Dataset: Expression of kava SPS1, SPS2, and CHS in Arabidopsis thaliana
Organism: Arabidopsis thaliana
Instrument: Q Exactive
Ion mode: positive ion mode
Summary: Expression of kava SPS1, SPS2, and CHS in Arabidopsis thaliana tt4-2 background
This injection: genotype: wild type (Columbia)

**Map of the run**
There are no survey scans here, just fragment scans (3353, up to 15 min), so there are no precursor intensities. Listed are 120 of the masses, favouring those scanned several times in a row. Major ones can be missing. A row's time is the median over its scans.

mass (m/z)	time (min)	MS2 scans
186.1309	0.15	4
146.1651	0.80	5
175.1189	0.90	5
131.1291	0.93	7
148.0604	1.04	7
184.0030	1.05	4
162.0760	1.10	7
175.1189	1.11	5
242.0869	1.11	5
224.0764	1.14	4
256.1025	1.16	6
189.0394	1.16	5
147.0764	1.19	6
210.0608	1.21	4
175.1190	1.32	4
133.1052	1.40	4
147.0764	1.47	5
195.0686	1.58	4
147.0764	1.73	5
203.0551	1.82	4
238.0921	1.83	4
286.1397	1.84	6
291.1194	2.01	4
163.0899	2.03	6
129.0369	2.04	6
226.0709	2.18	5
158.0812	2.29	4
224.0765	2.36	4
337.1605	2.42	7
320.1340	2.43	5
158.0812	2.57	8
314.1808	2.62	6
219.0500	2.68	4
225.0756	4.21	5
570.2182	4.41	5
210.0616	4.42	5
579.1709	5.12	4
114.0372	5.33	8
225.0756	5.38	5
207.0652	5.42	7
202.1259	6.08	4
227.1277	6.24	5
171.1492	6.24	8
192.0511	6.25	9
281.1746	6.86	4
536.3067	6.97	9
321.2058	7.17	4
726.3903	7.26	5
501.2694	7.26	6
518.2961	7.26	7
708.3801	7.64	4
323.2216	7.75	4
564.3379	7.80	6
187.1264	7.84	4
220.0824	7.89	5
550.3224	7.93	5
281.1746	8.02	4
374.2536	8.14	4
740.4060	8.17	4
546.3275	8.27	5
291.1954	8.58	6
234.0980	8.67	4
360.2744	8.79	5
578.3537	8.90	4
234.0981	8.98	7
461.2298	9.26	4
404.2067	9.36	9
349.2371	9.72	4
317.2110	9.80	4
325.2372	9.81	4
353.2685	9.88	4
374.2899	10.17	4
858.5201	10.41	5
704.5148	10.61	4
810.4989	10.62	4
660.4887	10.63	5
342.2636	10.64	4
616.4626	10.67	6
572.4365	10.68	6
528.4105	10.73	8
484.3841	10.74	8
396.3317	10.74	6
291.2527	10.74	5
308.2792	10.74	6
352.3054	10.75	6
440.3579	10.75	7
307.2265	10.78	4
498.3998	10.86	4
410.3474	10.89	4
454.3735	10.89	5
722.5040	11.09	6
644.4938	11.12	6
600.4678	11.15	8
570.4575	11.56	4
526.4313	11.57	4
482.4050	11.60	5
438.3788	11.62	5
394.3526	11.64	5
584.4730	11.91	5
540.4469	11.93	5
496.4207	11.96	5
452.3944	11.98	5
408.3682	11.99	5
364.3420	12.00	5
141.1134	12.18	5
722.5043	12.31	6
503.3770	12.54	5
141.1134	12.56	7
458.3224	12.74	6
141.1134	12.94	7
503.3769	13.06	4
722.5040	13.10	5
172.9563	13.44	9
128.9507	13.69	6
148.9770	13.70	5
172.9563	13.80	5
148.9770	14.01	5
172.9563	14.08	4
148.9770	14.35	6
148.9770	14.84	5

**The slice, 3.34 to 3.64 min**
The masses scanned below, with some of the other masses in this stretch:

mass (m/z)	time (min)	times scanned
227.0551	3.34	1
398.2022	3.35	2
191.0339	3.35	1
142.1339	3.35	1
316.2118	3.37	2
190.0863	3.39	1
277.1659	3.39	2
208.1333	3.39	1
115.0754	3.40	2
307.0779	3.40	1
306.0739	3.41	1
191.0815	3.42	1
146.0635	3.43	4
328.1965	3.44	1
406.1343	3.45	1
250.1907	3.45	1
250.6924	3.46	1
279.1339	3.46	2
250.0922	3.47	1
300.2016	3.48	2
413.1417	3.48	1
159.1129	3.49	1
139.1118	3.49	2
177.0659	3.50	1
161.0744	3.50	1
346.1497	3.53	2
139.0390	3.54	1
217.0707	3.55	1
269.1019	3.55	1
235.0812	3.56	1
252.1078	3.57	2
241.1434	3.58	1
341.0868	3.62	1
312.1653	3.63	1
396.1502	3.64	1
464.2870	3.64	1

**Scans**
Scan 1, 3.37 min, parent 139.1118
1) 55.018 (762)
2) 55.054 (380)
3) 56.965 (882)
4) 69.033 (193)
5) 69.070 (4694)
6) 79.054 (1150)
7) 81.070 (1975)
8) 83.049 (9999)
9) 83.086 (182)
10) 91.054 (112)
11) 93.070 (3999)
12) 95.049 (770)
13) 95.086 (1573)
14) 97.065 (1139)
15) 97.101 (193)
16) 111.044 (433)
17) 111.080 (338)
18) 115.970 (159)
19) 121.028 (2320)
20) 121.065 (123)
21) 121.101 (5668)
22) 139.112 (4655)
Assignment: Ion formula C9H15O+; adduct and structure open. (p = 1.00).
Peaks: 55.018: C3H3O+ (loss of C6H12); 69.070: C5H9+ (loss of C4H6O); 79.054: C6H7+ (loss of C3H8O); 81.070: C6H9+ (loss of C3H6O); 83.049: C5H7O+ (loss of C4H8); 93.070: C7H9+ (loss of C2H6O); 95.049: C6H7O+ (loss of C3H8); 95.086: C7H11+ (loss of C2H4O); 97.065: C6H9O+ (loss of C3H6); 121.101: C9H13+ (loss of H2O); 139.112: C9H15O+ (precursor)

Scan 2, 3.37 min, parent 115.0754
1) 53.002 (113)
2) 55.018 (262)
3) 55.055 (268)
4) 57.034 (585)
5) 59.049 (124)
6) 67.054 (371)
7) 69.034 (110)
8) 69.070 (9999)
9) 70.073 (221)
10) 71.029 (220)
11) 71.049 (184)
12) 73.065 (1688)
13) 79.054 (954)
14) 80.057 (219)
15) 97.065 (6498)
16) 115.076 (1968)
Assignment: Ion C6H11O2+, likely [M+H]+ of C6H10O2; structure open. (p = 0.97).
Peaks: 57.034: C3H5O+ (loss of C3H6O); 69.070: C5H9+ (loss of CH2O2); 73.065: C4H9O+ (loss of C2H2O); 79.054: C6H7+ (loss of 2 H2O); 97.065: C6H9O+ (loss of H2O); 115.076: C6H11O2+ (precursor)

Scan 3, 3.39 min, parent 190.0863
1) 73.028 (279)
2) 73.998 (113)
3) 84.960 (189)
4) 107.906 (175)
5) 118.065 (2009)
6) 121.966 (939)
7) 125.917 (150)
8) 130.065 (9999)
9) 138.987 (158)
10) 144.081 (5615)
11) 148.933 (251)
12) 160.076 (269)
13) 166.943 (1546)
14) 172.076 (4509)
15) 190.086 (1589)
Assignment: Ion C11H12NO2+, likely [M+H]+ of C11H11NO2; structure open. (p = 0.90).
Candidates for C11H11NO2 [M+H]+, with the chance of each: 2-hydroxy-3-(1H-indol-3-yl)propanal, O=CC(O)Cc1c[nH]c2ccccc12 (0.25); 2-hydroxy-3-(1H-indol-2-yl)propanal, O=CC(O)Cc1cc2ccccc2[nH]1 (0.05); other (0.70)
Peaks: 118.065: C8H8N+ (loss of C3H4O2); 130.065: C9H8N+ (loss of C2H4O2); 144.081: C10H10N+ (loss of CH2O2); 172.076: C11H10NO+ (loss of H2O); 190.086: C11H12NO2+ (precursor)

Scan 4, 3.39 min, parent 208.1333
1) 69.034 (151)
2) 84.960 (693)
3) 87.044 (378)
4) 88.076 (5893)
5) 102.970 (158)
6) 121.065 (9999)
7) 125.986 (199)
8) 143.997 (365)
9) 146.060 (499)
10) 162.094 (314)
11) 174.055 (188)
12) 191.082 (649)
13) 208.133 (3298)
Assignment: Ion formula C12H18NO2+; adduct and structure open. (p = 1.00).
Peaks: 88.076: C4H10NO+; 121.065: C8H9O+ (loss of C4H9NO); 146.060: C9H8NO+; 208.133: C12H18NO2+ (precursor)

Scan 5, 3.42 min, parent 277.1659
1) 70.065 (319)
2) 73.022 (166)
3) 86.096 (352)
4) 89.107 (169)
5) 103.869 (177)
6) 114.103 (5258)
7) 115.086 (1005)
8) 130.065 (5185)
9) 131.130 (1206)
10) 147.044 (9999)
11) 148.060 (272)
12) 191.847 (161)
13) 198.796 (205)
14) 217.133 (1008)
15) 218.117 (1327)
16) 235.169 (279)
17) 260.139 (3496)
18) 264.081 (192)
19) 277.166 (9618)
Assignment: Level 3: C14H20N4O2 | [M+H]+ | Coumaroyl agmatine or isomer | O=C(C=Cc1ccc(O)cc1)NCCCCN=C(N)N.
Peaks: 114.103: C5H12N3+; 115.086: C5H11N2O+; 131.130: C5H15N4+; 147.044: C9H7O2+; 217.133: C13H17N2O+ (loss of CH4N2O); 218.117: C11H14N4O+•; 260.139: C14H18N3O2+ (loss of NH3); 277.166: C14H21N4O2+ (precursor)

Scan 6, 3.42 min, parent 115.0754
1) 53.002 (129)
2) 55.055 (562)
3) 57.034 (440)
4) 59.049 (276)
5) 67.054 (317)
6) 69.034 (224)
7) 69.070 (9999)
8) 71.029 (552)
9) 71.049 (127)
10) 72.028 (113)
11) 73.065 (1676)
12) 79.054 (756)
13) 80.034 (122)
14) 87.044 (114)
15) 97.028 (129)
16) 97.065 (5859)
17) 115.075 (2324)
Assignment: Ion C6H11O2+, likely [M+H]+ of C6H10O2; structure open. (p = 0.97).
Peaks: 55.055: C4H7+ (loss of C2H4O2); 57.034: C3H5O+ (loss of C3H6O); 69.070: C5H9+ (loss of CH2O2); 73.065: C4H9O+ (loss of C2H2O); 79.054: C6H7+ (loss of 2 H2O); 97.065: C6H9O+ (loss of H2O); 115.075: C6H11O2+ (precursor)

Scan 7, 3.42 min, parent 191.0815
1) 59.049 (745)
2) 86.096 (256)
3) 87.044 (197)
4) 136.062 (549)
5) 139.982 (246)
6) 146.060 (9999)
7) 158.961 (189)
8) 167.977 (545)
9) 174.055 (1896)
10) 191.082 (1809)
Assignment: Ion formula C10H11N2O2+; adduct and structure open. (p = 1.00).
Peaks: 59.049: C3H7O+; 146.060: C9H8NO+ (loss of CH3NO); 174.055: C10H8NO2+ (loss of NH3); 191.082: C10H11N2O2+ (precursor)

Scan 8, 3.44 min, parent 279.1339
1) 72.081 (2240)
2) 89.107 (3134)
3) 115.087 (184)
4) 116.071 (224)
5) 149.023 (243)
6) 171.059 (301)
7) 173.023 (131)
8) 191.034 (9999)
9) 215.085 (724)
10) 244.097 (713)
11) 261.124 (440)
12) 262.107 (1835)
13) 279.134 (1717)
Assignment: Ion formula C14H19N2O4+; adduct and structure open. (p = 0.99).
Peaks: 72.081: C4H10N+; 89.107: C4H13N2+; 191.034: C10H7O4+ (loss of C4H12N2); 244.097: C14H14NO3+ (loss of H2O + NH3); 261.124: C14H17N2O3+ (loss of H2O); 262.107: C14H16NO4+ (loss of NH3); 279.134: C14H19N2O4+ (precursor)

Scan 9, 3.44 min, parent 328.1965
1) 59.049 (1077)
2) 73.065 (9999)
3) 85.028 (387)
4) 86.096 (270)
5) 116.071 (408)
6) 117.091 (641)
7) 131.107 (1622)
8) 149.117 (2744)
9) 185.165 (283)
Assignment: Ion C13H30NO8+, likely [M+NH4]+ of C13H26O8; structure open. (p = 0.99).
Peaks: 59.049: C3H7O+; 73.065: C4H9O+; 117.091: C6H13O2+; 131.107: C7H15O2+; 149.117: C7H17O3+

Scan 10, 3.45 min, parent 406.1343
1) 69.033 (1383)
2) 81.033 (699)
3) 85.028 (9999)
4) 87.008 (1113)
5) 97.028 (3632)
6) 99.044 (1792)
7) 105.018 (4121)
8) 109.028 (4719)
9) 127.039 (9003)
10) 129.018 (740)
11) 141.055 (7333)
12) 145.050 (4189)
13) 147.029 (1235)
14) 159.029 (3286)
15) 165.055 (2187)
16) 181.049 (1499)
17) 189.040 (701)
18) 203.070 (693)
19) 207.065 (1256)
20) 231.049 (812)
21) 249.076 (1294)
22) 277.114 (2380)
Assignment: Ion C16H24NO11+, likely [M+NH4]+ of C16H20O11; structure open. (p = 0.98).
Candidates for C16H20O11 [M+NH4]+, with the chance of each: COc1cc(OC2OC(COC(=O)CC(=O)O)C(O)C(O)C2O)ccc1O (in silico) (0.13); other (0.87)
Peaks: 69.033: C4H5O+; 81.033: C5H5O+; 85.028: C4H5O2+; 87.008: C3H3O3+; 97.028: C5H5O2+; 99.044: C5H7O2+; 105.018: C3H5O4+; 109.028: C6H5O2+; 127.039: C6H7O3+; 129.018: C5H5O4+; 141.055: C7H9O3+; 145.050: C6H9O4+; 147.029: C5H7O5+; 159.029: C6H7O5+; 165.055: C9H9O3+; 181.049: C9H9O4+; 189.040: C7H9O6+; 203.070: C12H11O3+; 207.065: C11H11O4+; 249.076: C13H13O5+

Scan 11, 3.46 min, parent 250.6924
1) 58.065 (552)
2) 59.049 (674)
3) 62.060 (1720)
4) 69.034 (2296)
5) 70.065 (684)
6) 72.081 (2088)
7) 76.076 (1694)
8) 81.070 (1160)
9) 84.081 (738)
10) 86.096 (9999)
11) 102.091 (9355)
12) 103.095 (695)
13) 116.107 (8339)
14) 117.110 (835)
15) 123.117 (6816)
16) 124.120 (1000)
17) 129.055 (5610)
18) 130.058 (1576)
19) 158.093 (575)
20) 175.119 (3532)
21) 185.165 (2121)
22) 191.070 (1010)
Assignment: Unassigned.

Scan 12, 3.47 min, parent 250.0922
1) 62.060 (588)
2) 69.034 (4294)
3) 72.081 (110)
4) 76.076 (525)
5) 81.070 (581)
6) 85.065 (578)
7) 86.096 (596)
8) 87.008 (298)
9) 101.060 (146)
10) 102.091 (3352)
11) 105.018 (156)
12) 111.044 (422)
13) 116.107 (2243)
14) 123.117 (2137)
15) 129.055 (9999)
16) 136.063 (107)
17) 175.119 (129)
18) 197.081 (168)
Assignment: Ion formula C9H16NO7+; adduct and structure open. (p = 0.94).
Peaks: 69.034: C4H5O+; 81.070: C6H9+; 85.065: C5H9O+; 111.044: C6H7O2+; 129.055: C6H9O3+

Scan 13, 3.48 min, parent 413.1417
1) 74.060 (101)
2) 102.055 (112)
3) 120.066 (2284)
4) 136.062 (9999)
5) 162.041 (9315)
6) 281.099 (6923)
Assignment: Putatively N6-Threonylcarbamoyladenosine (C15H20N6O8, [M+H]+): CC(O)C(NC(=O)Nc1ncnc2c1ncn2C1OC(CO)C(O)C1O)C(=O)O.
Peaks: 74.060: C3H8NO+; 102.055: C4H8NO2+; 120.066: C4H10NO3+ (piece *NC(C(=O)O)C(C)O); 136.062: C5H6N5+ protonated adenine; 162.041: C6H4N5O+; 281.099: C10H13N6O4+ (piece *n1cnc2c(NC(=O)NC(C(=O)O)C(C)O)ncnc21)

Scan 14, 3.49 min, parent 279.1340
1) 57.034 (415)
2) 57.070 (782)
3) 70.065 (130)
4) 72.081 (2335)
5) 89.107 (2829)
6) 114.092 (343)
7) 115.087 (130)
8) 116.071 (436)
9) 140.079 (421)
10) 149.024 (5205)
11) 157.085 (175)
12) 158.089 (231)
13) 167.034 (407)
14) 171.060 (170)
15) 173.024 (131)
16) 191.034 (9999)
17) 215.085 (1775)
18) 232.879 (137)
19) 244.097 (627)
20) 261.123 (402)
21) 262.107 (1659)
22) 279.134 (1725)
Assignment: Ion C14H19N2O4+, likely [M+H]+ of C14H18N2O4; structure open. (p = 0.77).
Peaks: 57.034: C3H5O+; 57.070: C4H9+; 72.081: C4H10N+; 89.107: C4H13N2+; 116.071: C5H10NO2+; 149.024: C8H5O3+; 167.034: C8H7O4+; 191.034: C10H7O4+ (loss of C4H12N2); 244.097: C14H14NO3+ (loss of H2O + NH3); 261.123: C14H17N2O3+ (loss of H2O); 262.107: C14H16NO4+ (loss of NH3); 279.134: C14H19N2O4+ (precursor)

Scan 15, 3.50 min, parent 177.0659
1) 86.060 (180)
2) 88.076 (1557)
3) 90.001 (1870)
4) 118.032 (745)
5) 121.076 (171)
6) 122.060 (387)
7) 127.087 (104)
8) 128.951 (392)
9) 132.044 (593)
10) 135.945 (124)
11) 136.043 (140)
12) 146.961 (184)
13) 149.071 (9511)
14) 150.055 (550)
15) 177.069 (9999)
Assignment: Neutral losses: CO to 149.071. Tentative formulas, best first: C9H9N2O2+ 0.82. Assuming C9H9N2O2+: fragment formulas: 150.055 C8H8NO2+, 149.071 C8H9N2O+, 132.044 C8H6NO+, 122.060 C7H8NO+.

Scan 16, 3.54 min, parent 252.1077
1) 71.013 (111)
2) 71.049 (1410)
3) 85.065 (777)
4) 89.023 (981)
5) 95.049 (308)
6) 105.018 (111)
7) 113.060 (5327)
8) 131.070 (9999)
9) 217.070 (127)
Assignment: Ion formula C9H18NO7+; adduct and structure open. (p = 1.00).
Peaks: 71.049: C4H7O+; 85.065: C5H9O+; 89.023: C3H5O3+; 113.060: C6H9O2+; 131.070: C6H11O3+

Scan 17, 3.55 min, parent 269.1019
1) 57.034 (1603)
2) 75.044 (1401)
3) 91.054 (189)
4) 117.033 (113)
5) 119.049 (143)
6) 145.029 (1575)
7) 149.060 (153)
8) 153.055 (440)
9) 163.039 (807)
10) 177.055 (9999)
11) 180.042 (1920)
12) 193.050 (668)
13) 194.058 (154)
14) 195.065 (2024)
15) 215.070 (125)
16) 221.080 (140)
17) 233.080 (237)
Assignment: Ion C13H17O6+, likely [M+H]+ of C13H16O6; structure open. (p = 0.98).
Candidates for C13H16O6 [M+H]+, with the chance of each: COc1cc(C=CC(=O)O)ccc1OCC(O)CO (0.14); other (0.86)
Peaks: 57.034: C3H5O+; 75.044: C3H7O2+; 145.029: C9H5O2+; 153.055: C8H9O3+; 163.039: C9H7O3+; 177.055: C10H9O3+ (loss of C3H8O3); 180.042: C9H8O4+•; 193.050: C10H9O4+ (loss of C3H8O2); 195.065: C10H11O4+ (loss of C3H6O2)

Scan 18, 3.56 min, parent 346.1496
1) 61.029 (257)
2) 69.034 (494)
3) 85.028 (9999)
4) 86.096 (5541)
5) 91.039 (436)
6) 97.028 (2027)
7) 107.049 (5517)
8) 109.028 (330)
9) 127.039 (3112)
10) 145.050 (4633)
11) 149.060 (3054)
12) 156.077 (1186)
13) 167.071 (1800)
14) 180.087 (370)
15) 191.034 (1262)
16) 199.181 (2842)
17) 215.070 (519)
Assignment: Ion formula C15H24NO8+; adduct and structure open. (p = 1.00).
Peaks: 69.034: C4H5O+; 85.028: C4H5O2+; 91.039: C3H7O3+; 97.028: C5H5O2+; 107.049: C7H7O+; 127.039: C6H7O3+; 145.050: C6H9O4+; 149.060: C9H9O2+; 167.071: C9H11O3+; 215.070: C13H11O3+

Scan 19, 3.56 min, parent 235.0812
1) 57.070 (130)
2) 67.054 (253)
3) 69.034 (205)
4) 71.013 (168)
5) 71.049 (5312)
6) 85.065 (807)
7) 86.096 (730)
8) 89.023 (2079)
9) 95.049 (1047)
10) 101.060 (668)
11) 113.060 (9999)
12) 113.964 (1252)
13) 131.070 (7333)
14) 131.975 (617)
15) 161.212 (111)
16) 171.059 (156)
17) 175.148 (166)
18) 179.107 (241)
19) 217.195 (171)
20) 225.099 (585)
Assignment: Ion C9H15O7+, likely [M+H]+ of C9H14O7; structure open. (p = 0.82).
Peaks: 71.049: C4H7O+; 85.065: C5H9O+; 89.023: C3H5O3+; 95.049: C6H7O+; 101.060: C5H9O2+; 113.060: C6H9O2+; 131.070: C6H11O3+

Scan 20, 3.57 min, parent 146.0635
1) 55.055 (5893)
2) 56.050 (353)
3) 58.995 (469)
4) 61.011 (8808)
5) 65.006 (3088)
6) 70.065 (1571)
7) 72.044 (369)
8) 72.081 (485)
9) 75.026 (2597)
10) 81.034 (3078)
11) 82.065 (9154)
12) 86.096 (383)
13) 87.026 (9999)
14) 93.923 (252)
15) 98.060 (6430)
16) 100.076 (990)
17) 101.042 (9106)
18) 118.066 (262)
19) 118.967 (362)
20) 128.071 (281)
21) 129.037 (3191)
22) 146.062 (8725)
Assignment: Ion formula C6H12NOS+; adduct and structure open. (p = 1.00).
Peaks: 55.055: C4H7+ (loss of C2H5NOS); 58.995: C2H3S+ (loss of C4H9NO); 61.011: C2H5S+ (loss of C4H7NO); 65.006: CH5OS+ (loss of C5H7N); 70.065: C4H8N+ (loss of C2H4OS); 72.081: C4H10N+ (loss of C2H2OS); 75.026: C3H7S+ (loss of C3H5NO); 81.034: C5H5O+; 82.065: C5H8N+ (loss of CH4OS); 87.026: C4H7S+ (loss of C2H5NO); 98.060: C5H8NO+ (loss of CH4S); 100.076: C5H10NO+ (loss of CH2S); 101.042: C5H9S+ (loss of CH3NO); 129.037: C6H9OS+ (loss of NH3); 146.062: C6H12NOS+ (precursor)

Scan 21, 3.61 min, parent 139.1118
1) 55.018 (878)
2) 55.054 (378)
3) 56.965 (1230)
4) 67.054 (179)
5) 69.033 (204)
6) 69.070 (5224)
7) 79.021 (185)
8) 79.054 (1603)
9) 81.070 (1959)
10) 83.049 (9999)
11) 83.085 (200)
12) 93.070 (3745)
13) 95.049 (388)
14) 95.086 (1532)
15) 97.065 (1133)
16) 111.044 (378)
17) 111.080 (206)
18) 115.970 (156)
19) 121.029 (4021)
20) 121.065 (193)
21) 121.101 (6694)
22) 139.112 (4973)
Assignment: Ion formula C9H15O+; adduct and structure open. (p = 1.00).
Peaks: 55.018: C3H3O+ (loss of C6H12); 69.070: C5H9+ (loss of C4H6O); 79.054: C6H7+ (loss of C3H8O); 81.070: C6H9+ (loss of C3H6O); 83.049: C5H7O+ (loss of C4H8); 93.070: C7H9+ (loss of C2H6O); 95.086: C7H11+ (loss of C2H4O); 97.065: C6H9O+ (loss of C3H6); 121.101: C9H13+ (loss of H2O); 139.112: C9H15O+ (precursor)

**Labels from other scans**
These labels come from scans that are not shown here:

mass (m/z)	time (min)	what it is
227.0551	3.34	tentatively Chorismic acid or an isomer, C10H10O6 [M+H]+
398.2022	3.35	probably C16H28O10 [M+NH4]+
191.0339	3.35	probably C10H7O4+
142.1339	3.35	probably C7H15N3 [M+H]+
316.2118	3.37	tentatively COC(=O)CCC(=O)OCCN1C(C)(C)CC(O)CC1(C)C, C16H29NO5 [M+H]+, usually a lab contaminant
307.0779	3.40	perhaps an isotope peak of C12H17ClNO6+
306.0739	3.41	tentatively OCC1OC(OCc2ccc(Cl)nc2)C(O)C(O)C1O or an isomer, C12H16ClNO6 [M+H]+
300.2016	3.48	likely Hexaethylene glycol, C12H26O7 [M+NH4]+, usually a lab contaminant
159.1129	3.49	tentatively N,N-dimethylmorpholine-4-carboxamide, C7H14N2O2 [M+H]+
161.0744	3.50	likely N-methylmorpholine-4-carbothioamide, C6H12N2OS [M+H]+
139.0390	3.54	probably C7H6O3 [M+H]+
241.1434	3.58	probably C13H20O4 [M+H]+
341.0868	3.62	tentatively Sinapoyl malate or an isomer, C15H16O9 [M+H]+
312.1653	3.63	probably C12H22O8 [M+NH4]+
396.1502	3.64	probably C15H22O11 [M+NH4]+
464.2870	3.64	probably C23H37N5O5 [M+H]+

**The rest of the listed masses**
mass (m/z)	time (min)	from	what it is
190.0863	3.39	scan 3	probably C11H11NO2 [M+H]+
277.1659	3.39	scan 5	tentatively Coumaroyl agmatine or an isomer, C14H20N4O2 [M+H]+
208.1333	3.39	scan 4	C12H18NO2+
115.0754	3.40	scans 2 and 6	probably C6H10O2 [M+H]+
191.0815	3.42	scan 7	C10H11N2O2+
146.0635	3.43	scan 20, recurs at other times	C6H12NOS+ (perhaps background, or a peak's tail)
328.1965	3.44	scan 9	probably C13H26O8 [M+NH4]+
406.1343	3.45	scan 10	probably C16H20O11 [M+NH4]+
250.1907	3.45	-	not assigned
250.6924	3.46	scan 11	not assigned
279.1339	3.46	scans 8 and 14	probably C14H18N2O4 [M+H]+
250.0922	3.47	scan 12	C9H16NO7+
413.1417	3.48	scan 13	putatively N6-Threonylcarbamoyladenosine, C15H20N6O8 [M+H]+
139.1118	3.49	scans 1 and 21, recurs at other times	C9H15O+ (perhaps background, or a peak's tail)
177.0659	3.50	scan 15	not assigned
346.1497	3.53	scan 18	C15H24NO8+
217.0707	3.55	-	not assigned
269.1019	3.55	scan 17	probably C13H16O6 [M+H]+
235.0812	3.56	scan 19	probably C9H14O7 [M+H]+
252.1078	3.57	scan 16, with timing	probably [M+NH4]+ of the molecule that gives 235.0812 (C9H14O7)

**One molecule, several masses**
- At 3.56 min, 2 masses probably come from one molecule, C9H14O7: 235.0812 [M+H]+ and 252.1078 [M+NH4]+.